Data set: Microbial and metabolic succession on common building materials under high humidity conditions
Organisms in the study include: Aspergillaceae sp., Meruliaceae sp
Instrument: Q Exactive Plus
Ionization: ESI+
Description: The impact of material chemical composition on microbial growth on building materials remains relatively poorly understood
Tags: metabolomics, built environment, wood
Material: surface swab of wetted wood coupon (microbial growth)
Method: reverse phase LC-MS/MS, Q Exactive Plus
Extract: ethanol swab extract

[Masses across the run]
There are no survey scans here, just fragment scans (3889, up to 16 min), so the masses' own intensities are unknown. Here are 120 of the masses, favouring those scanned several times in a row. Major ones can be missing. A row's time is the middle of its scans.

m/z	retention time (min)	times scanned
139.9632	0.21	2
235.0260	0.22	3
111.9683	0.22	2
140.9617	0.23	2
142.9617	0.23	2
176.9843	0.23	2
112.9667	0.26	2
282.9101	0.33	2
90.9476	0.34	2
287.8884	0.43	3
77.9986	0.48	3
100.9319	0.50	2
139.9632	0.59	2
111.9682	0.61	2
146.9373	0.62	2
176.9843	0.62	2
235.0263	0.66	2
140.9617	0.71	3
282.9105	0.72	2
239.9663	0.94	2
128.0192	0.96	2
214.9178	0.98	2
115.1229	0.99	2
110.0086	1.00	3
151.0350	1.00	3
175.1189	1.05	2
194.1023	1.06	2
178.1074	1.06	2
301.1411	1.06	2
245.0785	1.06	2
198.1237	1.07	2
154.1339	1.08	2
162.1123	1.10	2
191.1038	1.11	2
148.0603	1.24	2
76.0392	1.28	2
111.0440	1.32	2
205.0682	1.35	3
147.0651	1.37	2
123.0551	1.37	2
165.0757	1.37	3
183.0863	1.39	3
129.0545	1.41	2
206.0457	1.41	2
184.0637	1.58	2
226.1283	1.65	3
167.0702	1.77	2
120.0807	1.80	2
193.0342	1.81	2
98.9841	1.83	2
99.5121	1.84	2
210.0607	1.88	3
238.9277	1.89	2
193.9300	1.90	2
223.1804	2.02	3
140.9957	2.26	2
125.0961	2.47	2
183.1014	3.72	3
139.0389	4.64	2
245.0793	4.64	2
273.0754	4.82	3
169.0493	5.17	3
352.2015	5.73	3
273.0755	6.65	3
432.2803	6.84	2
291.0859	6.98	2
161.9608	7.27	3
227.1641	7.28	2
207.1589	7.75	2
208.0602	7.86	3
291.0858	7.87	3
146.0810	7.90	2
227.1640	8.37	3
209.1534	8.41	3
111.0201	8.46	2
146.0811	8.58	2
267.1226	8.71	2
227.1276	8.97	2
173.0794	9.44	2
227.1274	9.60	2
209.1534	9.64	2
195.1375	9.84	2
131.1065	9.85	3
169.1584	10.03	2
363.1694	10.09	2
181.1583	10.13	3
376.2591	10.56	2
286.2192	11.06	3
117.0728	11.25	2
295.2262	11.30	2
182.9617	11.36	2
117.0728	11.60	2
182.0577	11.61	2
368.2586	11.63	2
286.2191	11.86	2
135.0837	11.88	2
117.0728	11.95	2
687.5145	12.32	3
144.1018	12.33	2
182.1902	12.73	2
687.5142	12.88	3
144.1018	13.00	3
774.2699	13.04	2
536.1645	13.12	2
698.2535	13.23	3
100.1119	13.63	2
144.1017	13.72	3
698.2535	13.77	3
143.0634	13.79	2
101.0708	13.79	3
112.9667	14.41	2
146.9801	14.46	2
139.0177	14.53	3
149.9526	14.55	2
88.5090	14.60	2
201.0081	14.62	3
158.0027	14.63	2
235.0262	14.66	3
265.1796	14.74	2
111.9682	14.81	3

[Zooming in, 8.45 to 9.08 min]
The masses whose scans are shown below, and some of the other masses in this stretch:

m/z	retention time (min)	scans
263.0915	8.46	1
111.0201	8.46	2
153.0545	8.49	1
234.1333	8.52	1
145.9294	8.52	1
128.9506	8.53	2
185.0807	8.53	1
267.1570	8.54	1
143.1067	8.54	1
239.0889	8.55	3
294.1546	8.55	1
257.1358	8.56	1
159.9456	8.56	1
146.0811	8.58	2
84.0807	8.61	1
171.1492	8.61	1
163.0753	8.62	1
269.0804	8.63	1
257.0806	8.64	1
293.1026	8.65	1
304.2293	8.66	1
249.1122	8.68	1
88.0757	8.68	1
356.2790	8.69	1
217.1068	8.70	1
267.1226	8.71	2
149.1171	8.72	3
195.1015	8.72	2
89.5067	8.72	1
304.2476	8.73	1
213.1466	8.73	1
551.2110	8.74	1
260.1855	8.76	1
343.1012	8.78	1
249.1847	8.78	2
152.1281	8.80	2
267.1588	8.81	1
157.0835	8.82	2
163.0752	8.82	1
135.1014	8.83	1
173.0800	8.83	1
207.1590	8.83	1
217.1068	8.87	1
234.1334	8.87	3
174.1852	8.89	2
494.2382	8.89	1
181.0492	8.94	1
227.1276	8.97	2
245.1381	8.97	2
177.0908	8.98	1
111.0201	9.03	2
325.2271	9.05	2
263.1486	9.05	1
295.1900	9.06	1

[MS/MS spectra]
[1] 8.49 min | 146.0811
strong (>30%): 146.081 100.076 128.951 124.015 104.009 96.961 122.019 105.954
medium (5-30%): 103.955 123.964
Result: Neutral losses: CH2O2 to 100.076. Ion C6H12NO3+, likely [M+H]+ of C6H11NO3; structure open. Some main peaks are unassigned, so the spectrum may be mixed.

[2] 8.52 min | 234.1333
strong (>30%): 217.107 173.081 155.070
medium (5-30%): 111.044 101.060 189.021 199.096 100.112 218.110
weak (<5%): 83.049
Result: Composition C10H20NO5+; not identified further. Estimated probability 1.00.

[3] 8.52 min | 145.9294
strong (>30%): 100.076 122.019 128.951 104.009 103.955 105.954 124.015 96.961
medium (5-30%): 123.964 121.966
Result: Likely iron adduct ion: FeC2H2O4+. Estimated probability 0.97.

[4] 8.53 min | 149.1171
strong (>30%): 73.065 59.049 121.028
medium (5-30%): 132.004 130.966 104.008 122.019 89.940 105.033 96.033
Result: Ion C7H17O3+, likely [M+H]+ of C7H16O3; structure open. Estimated probability 0.94.
Structure candidates for C7H16O3 [M+H]+, most likely first: 8% 1-(1-methoxypropan-2-yloxy)propan-2-ol, COCC(C)OCC(C)O; 3% 2-(2-methoxypropoxy)propan-1-ol, COC(C)COC(C)CO; 3% 1-(2-methoxypropoxy)propan-2-ol, COC(C)COCC(C)O; 86% other

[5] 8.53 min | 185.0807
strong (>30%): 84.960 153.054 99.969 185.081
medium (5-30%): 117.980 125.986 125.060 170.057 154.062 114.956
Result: Neutral losses: CH4O to 153.054, C2H4O2 to 125.060. Ion C9H13O4+, likely [M+H]+ of C9H12O4; structure open. Some main peaks are unassigned, so the spectrum may be mixed.

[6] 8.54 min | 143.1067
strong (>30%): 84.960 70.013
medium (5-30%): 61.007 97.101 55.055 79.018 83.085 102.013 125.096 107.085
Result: Neutral losses: H2O to 125.096, CH2O2 to 97.101, C2H4O2 to 83.085. Ion C8H15O2+, likely [M+H]+ of C8H14O2; structure open. Some main peaks are unassigned, so the spectrum may be mixed.

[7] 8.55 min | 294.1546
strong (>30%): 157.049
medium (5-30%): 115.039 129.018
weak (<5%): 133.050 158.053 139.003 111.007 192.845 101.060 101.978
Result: Likely Triethyl citrate, CCOC(=O)CC(O)(CC(=O)OCC)C(=O)OCC (C12H20O7, [M+NH4]+). Estimated probability 0.88.
Structure candidates for C12H20O7 [M+NH4]+, most likely first: 88% Triethyl citrate, CCOC(=O)CC(O)(CC(=O)OCC)C(=O)OCC; 12% other

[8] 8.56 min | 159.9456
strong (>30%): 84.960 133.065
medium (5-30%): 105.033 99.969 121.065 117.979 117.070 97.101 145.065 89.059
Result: No formula scored well. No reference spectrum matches.

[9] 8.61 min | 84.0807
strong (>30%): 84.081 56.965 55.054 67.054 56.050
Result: Neutral losses: NH3 to 67.054, C2H4 to 56.050. Composition C5H10N+; not identified further. Estimated probability 1.00.

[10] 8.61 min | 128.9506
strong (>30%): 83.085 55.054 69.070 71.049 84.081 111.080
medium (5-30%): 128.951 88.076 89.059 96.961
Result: No formula scored well. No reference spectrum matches.

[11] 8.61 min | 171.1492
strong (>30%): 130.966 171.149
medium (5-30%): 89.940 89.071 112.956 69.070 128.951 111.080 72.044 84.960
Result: Composition C9H19N2O+; not identified further. Some main peaks are unassigned, so the spectrum may be mixed.

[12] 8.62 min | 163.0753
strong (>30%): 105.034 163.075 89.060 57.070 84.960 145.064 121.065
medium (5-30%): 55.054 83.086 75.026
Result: Composition C10H11O2+; not identified further. Estimated probability 1.00.

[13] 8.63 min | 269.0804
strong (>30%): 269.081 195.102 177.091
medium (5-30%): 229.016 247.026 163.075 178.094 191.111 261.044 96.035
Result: Best ion formula, uncertain: C16H13O4+. May be an in-source fragment.

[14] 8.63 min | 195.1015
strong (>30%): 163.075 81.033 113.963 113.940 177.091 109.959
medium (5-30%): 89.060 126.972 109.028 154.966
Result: Ion C11H15O3+, likely [M+H]+ of C11H14O3; structure open. Estimated probability 0.92.

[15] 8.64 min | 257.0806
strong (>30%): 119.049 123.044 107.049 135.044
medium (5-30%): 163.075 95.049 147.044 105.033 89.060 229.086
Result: Ion C15H13O4+, likely [M+H]+ of C15H12O4; structure open. Estimated probability 0.96.

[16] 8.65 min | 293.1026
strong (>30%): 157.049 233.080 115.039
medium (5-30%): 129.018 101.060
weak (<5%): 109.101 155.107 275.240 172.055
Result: Ion C15H17O6+, likely [M+H]+ of C15H16O6; structure open. Estimated probability 0.95.
Structure candidates for C15H16O6 [M+H]+, most likely first: 8% LL-Z1640-6, COc1cc(O)c2c(=O)oc(CC(O)CC(C)=O)cc2c1; 3% Lunatinin C/D, CC(=O)CC(O)Cc1cc2cc(O)c(C)c(O)c2c(=O)o1; 89% other

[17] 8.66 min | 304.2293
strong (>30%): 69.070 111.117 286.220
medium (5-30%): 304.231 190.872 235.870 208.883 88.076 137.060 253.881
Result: Neutral losses: H2O to 286.220. Low-mass fragments fit 111.117 C8H15+, 88.076 C4H10NO+, 69.070 C5H9+. Tentative formulas, best first: C16H34NO2S+ 0.24. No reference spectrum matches.

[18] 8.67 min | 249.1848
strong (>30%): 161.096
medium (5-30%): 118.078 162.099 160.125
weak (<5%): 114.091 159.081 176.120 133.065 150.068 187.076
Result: Composition C16H25O2+; not identified further. May be an in-source fragment. Estimated probability 0.98.

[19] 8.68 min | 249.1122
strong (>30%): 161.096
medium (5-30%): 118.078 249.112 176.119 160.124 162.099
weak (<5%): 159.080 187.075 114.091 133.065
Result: Composition C14H17O4+; not identified further. Estimated probability 0.99.

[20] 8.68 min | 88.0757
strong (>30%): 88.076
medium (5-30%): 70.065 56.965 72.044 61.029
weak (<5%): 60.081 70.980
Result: Ion C4H10NO+, likely [M+H]+ of C4H9NO; structure open. Estimated probability 0.97.
Structure candidates for C4H9NO [M+H]+, most likely first: 19% Dimethylacetamide, CC(=O)N(C)C; 11% Butyramide, CCCC(N)=O; 10% 2-(1-Aziridinyl)ethanol, OCCN1CC1; 7% Isobutyramide, CC(C)C(N)=O; 3% N-ethylacetamide, CCNC(C)=O; 50% other

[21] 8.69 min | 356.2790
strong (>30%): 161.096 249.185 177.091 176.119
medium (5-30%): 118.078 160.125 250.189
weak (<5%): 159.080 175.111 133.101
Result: Tentatively 1,4-bis(2-tert-butylperoxypropan-2-yl)benzene, CC(C)(C)OOC(C)(C)c1ccc(C(C)(C)OOC(C)(C)C)cc1 (C20H34O4, [M+NH4]+). Estimated probability 0.57.
Structure candidates for C20H34O4 [M+NH4]+, most likely first: 57% 1,4-bis(2-tert-butylperoxypropan-2-yl)benzene, CC(C)(C)OOC(C)(C)c1ccc(C(C)(C)OOC(C)(C)C)cc1; 43% other

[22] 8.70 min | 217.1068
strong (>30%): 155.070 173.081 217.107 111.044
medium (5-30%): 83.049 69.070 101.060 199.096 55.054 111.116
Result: Composition C10H17O5+; not identified further. Estimated probability 0.99.

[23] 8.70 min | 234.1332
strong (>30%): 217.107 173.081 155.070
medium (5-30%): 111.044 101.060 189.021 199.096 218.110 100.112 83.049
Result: Composition C10H20NO5+; not identified further. Estimated probability 1.00.

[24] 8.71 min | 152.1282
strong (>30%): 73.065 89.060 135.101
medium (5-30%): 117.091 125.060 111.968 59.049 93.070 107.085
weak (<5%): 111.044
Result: Neutral losses: NH3 to 135.101, H2O + NH3 to 117.091. Tentatively 2-(2-Ethoxyethoxy)ethanol, CCOCCOCCO (C6H14O3, [M+NH4]+). Estimated probability 0.54. Likely class: Organooxygen compounds.
Structure candidates for C6H14O3 [M+NH4]+, most likely first: 54% 2-(2-Ethoxyethoxy)ethanol, CCOCCOCCO; 46% other

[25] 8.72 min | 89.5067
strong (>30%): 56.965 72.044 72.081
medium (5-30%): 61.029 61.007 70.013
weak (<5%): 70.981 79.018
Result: No formula scored well. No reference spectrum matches.

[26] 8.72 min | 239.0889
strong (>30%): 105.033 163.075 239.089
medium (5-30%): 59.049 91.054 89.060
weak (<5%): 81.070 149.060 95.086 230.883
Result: Tentatively Lactone G (AA-DEG), O=C1CCCCC(=O)OCCOCCO1 (C10H16O5, [M+Na]+). Another ion of the same compound would help confirm this. Estimated probability 0.58.

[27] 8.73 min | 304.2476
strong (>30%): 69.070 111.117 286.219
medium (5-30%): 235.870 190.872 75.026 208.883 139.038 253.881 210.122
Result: [M+NH4]+ of C16H30O4; probably 2,2,4-Trimethyl-1,3-pentadienol diisobutyrate, CC(C)C(=O)OCC(C)(C)C(OC(=O)C(C)C)C(C)C or a near isomer. Estimated probability 0.74.
Structure candidates for C16H30O4 [M+NH4]+, most likely first: 42% 2,2,4-Trimethyl-1,3-pentadienol diisobutyrate, CC(C)C(=O)OCC(C)(C)C(OC(=O)C(C)C)C(C)C; 58% other

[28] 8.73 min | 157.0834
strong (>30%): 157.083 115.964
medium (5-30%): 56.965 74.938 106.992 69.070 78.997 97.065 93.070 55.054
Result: Composition C6H14NaO3+; not identified further. Another ion of the same compound would help confirm this. Some main peaks are unassigned, so the spectrum may be mixed.

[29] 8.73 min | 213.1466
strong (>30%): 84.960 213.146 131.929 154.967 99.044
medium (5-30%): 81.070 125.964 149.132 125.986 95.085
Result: Best ion formula, uncertain: C10H22NaO3+. Another ion of the same compound would help confirm this. Some main peaks are unassigned, so the spectrum may be mixed.

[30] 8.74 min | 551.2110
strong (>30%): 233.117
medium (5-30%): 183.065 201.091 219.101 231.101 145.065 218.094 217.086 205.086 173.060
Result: Composition C27H35O12+; not identified further. Estimated probability 0.99.

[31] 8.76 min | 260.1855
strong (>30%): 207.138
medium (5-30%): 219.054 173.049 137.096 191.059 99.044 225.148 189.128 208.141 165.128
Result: Ion C13H26NO4+, likely [M+NH4]+ of C13H22O4; structure open. Estimated probability 0.98.

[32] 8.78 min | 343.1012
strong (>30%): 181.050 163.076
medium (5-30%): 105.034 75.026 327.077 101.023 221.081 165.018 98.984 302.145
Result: Best ion formula, uncertain: C15H19O9+. Estimated probability 0.72.
Structure candidates for C15H20O10 [M+H-H2O]+, most likely first: 39% COc1cc(C(=O)OCC2OC(O)C(O)C(O)C2O)cc(OC)c1O; 61% other

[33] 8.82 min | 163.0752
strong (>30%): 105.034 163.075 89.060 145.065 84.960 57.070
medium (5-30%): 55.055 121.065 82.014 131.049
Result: Composition C10H11O2+; not identified further. Estimated probability 1.00.

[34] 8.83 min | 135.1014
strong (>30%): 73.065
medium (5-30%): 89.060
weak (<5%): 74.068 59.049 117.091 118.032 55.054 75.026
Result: Composition C6H15O3+; not identified further. Estimated probability 1.00.

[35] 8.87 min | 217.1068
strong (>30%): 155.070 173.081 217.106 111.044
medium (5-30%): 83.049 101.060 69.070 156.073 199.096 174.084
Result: Composition C10H17O5+; not identified further. Estimated probability 0.99.

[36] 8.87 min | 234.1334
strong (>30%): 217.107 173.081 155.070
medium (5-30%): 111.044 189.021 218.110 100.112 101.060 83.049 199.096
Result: Composition C10H20NO5+; not identified further. Estimated probability 1.00.

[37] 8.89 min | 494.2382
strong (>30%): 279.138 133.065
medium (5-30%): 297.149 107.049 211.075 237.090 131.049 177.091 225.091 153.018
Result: Ion C25H36NO9+, likely [M+NH4]+ of C25H32O9; structure open. Estimated probability 0.97. Likely class: Lignan glycosides.
Structure candidates for C25H32O9 [M+NH4]+, most likely first: 10% OCC1OC(Oc2ccc3cc2Oc2ccc(cc2)CCC(O)CC(O)CC3)C(O)C(O)C1O (in silico); 90% other

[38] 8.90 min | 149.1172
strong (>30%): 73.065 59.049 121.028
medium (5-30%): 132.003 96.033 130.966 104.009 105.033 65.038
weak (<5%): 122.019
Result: Ion C7H17O3+, likely [M+H]+ of C7H16O3; structure open. Estimated probability 0.94.
Structure candidates for C7H16O3 [M+H]+, most likely first: 8% 1-(1-methoxypropan-2-yloxy)propan-2-ol, COCC(C)OCC(C)O; 3% 2-(2-methoxypropoxy)propan-1-ol, COC(C)COC(C)CO; 3% 1-(2-methoxypropoxy)propan-2-ol, COC(C)COCC(C)O; 86% other

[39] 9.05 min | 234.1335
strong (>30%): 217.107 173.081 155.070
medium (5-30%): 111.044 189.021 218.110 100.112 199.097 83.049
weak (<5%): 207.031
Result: Composition C10H20NO5+; not identified further. Estimated probability 1.00.

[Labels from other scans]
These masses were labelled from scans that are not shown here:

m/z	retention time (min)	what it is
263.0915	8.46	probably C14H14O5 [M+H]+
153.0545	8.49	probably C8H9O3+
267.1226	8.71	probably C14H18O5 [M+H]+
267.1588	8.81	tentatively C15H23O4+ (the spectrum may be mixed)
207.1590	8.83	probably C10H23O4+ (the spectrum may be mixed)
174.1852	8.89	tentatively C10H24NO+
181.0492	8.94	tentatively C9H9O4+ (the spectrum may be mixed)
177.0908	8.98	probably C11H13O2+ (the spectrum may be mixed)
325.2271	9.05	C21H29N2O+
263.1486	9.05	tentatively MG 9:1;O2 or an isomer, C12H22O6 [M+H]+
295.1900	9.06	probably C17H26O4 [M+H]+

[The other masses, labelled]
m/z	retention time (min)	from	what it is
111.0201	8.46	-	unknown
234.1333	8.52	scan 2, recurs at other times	C10H20NO5+ (perhaps background, or a peak's tail)
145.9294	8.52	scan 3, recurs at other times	probably an iron adduct ion (perhaps background, or a peak's tail)
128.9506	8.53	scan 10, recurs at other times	unknown (perhaps background, or a peak's tail)
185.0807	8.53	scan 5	probably C9H12O4 [M+H]+ (the spectrum may be mixed)
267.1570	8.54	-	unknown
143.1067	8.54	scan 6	probably C8H14O2 [M+H]+ (the spectrum may be mixed)
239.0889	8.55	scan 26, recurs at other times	tentatively Lactone G (AA-DEG), C10H16O5 [M+Na]+, usually a lab contaminant (perhaps background, or a peak's tail)
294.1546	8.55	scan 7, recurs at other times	likely Triethyl citrate, C12H20O7 [M+NH4]+, usually a lab contaminant (perhaps background, or a peak's tail)
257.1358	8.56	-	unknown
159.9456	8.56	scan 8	unknown
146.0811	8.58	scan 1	probably C6H11NO3 [M+H]+ (the spectrum may be mixed)
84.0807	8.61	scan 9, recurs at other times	C5H10N+ (perhaps background, or a peak's tail)
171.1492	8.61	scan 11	probably C9H19N2O+ (the spectrum may be mixed)
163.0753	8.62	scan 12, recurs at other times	C10H11O2+ (perhaps background, or a peak's tail)
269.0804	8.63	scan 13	tentatively C16H13O4+
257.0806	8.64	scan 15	probably C15H12O4 [M+H]+
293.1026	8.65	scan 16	probably C15H16O6 [M+H]+
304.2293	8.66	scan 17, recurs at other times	unknown (perhaps background, or a peak's tail)
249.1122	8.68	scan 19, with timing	probably [M+H-H2O]+ of the molecule that gives 267.1226 (C14H18O5)
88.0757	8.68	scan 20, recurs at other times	probably C4H9NO [M+H]+ (perhaps background, or a peak's tail)
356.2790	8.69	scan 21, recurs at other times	tentatively 1,4-bis(2-tert-butylperoxypropan-2-yl)benzene, C20H34O4 [M+NH4]+, usually a lab contaminant (perhaps background, or a peak's tail)
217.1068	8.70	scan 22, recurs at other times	C10H17O5+ (perhaps background, or a peak's tail)
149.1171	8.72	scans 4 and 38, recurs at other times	probably C7H16O3 [M+H]+ (perhaps background, or a peak's tail)
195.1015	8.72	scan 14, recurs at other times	probably C11H14O3 [M+H]+ (perhaps background, or a peak's tail)
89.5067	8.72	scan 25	unknown
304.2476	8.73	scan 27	likely 2,2,4-Trimethyl-1,3-pentadienol diisobutyrate or an isomer, C16H30O4 [M+NH4]+, usually a lab contaminant
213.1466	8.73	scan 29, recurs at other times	tentatively C10H22NaO3+ (the spectrum may be mixed) (perhaps background, or a peak's tail)
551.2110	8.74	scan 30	C27H35O12+
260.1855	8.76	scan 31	probably C13H22O4 [M+NH4]+
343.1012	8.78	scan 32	tentatively C15H19O9+
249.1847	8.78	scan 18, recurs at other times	C16H25O2+ (perhaps background, or a peak's tail)
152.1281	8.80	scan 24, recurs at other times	tentatively 2-(2-Ethoxyethoxy)ethanol, C6H14O3 [M+NH4]+, usually a lab contaminant (perhaps background, or a peak's tail)
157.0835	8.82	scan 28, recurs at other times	probably C6H14NaO3+ (the spectrum may be mixed) (perhaps background, or a peak's tail)
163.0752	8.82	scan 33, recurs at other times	C10H11O2+ (perhaps background, or a peak's tail)
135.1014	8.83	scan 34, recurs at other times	C6H15O3+ (perhaps background, or a peak's tail)
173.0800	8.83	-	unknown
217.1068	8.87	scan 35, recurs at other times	C10H17O5+ (perhaps background, or a peak's tail)
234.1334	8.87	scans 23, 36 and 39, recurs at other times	C10H20NO5+ (perhaps background, or a peak's tail)
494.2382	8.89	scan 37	probably C25H32O9 [M+NH4]+
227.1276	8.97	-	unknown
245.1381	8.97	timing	probably [M+H-H2O]+ of the molecule that gives 263.1486 (tentatively MG 9:1;O2 or an isomer)
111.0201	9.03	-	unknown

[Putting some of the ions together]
- At 8.71 min, 2 masses probably come from one molecule, C14H18O5: 267.1226 [M+H]+ and 249.1122 [M+H-H2O]+.
- At 9.05 min, 2 masses probably come from one molecule, tentatively MG 9:1;O2 or an isomer (C12H22O6): 263.1486 [M+H]+ and 245.1381 [M+H-H2O]+.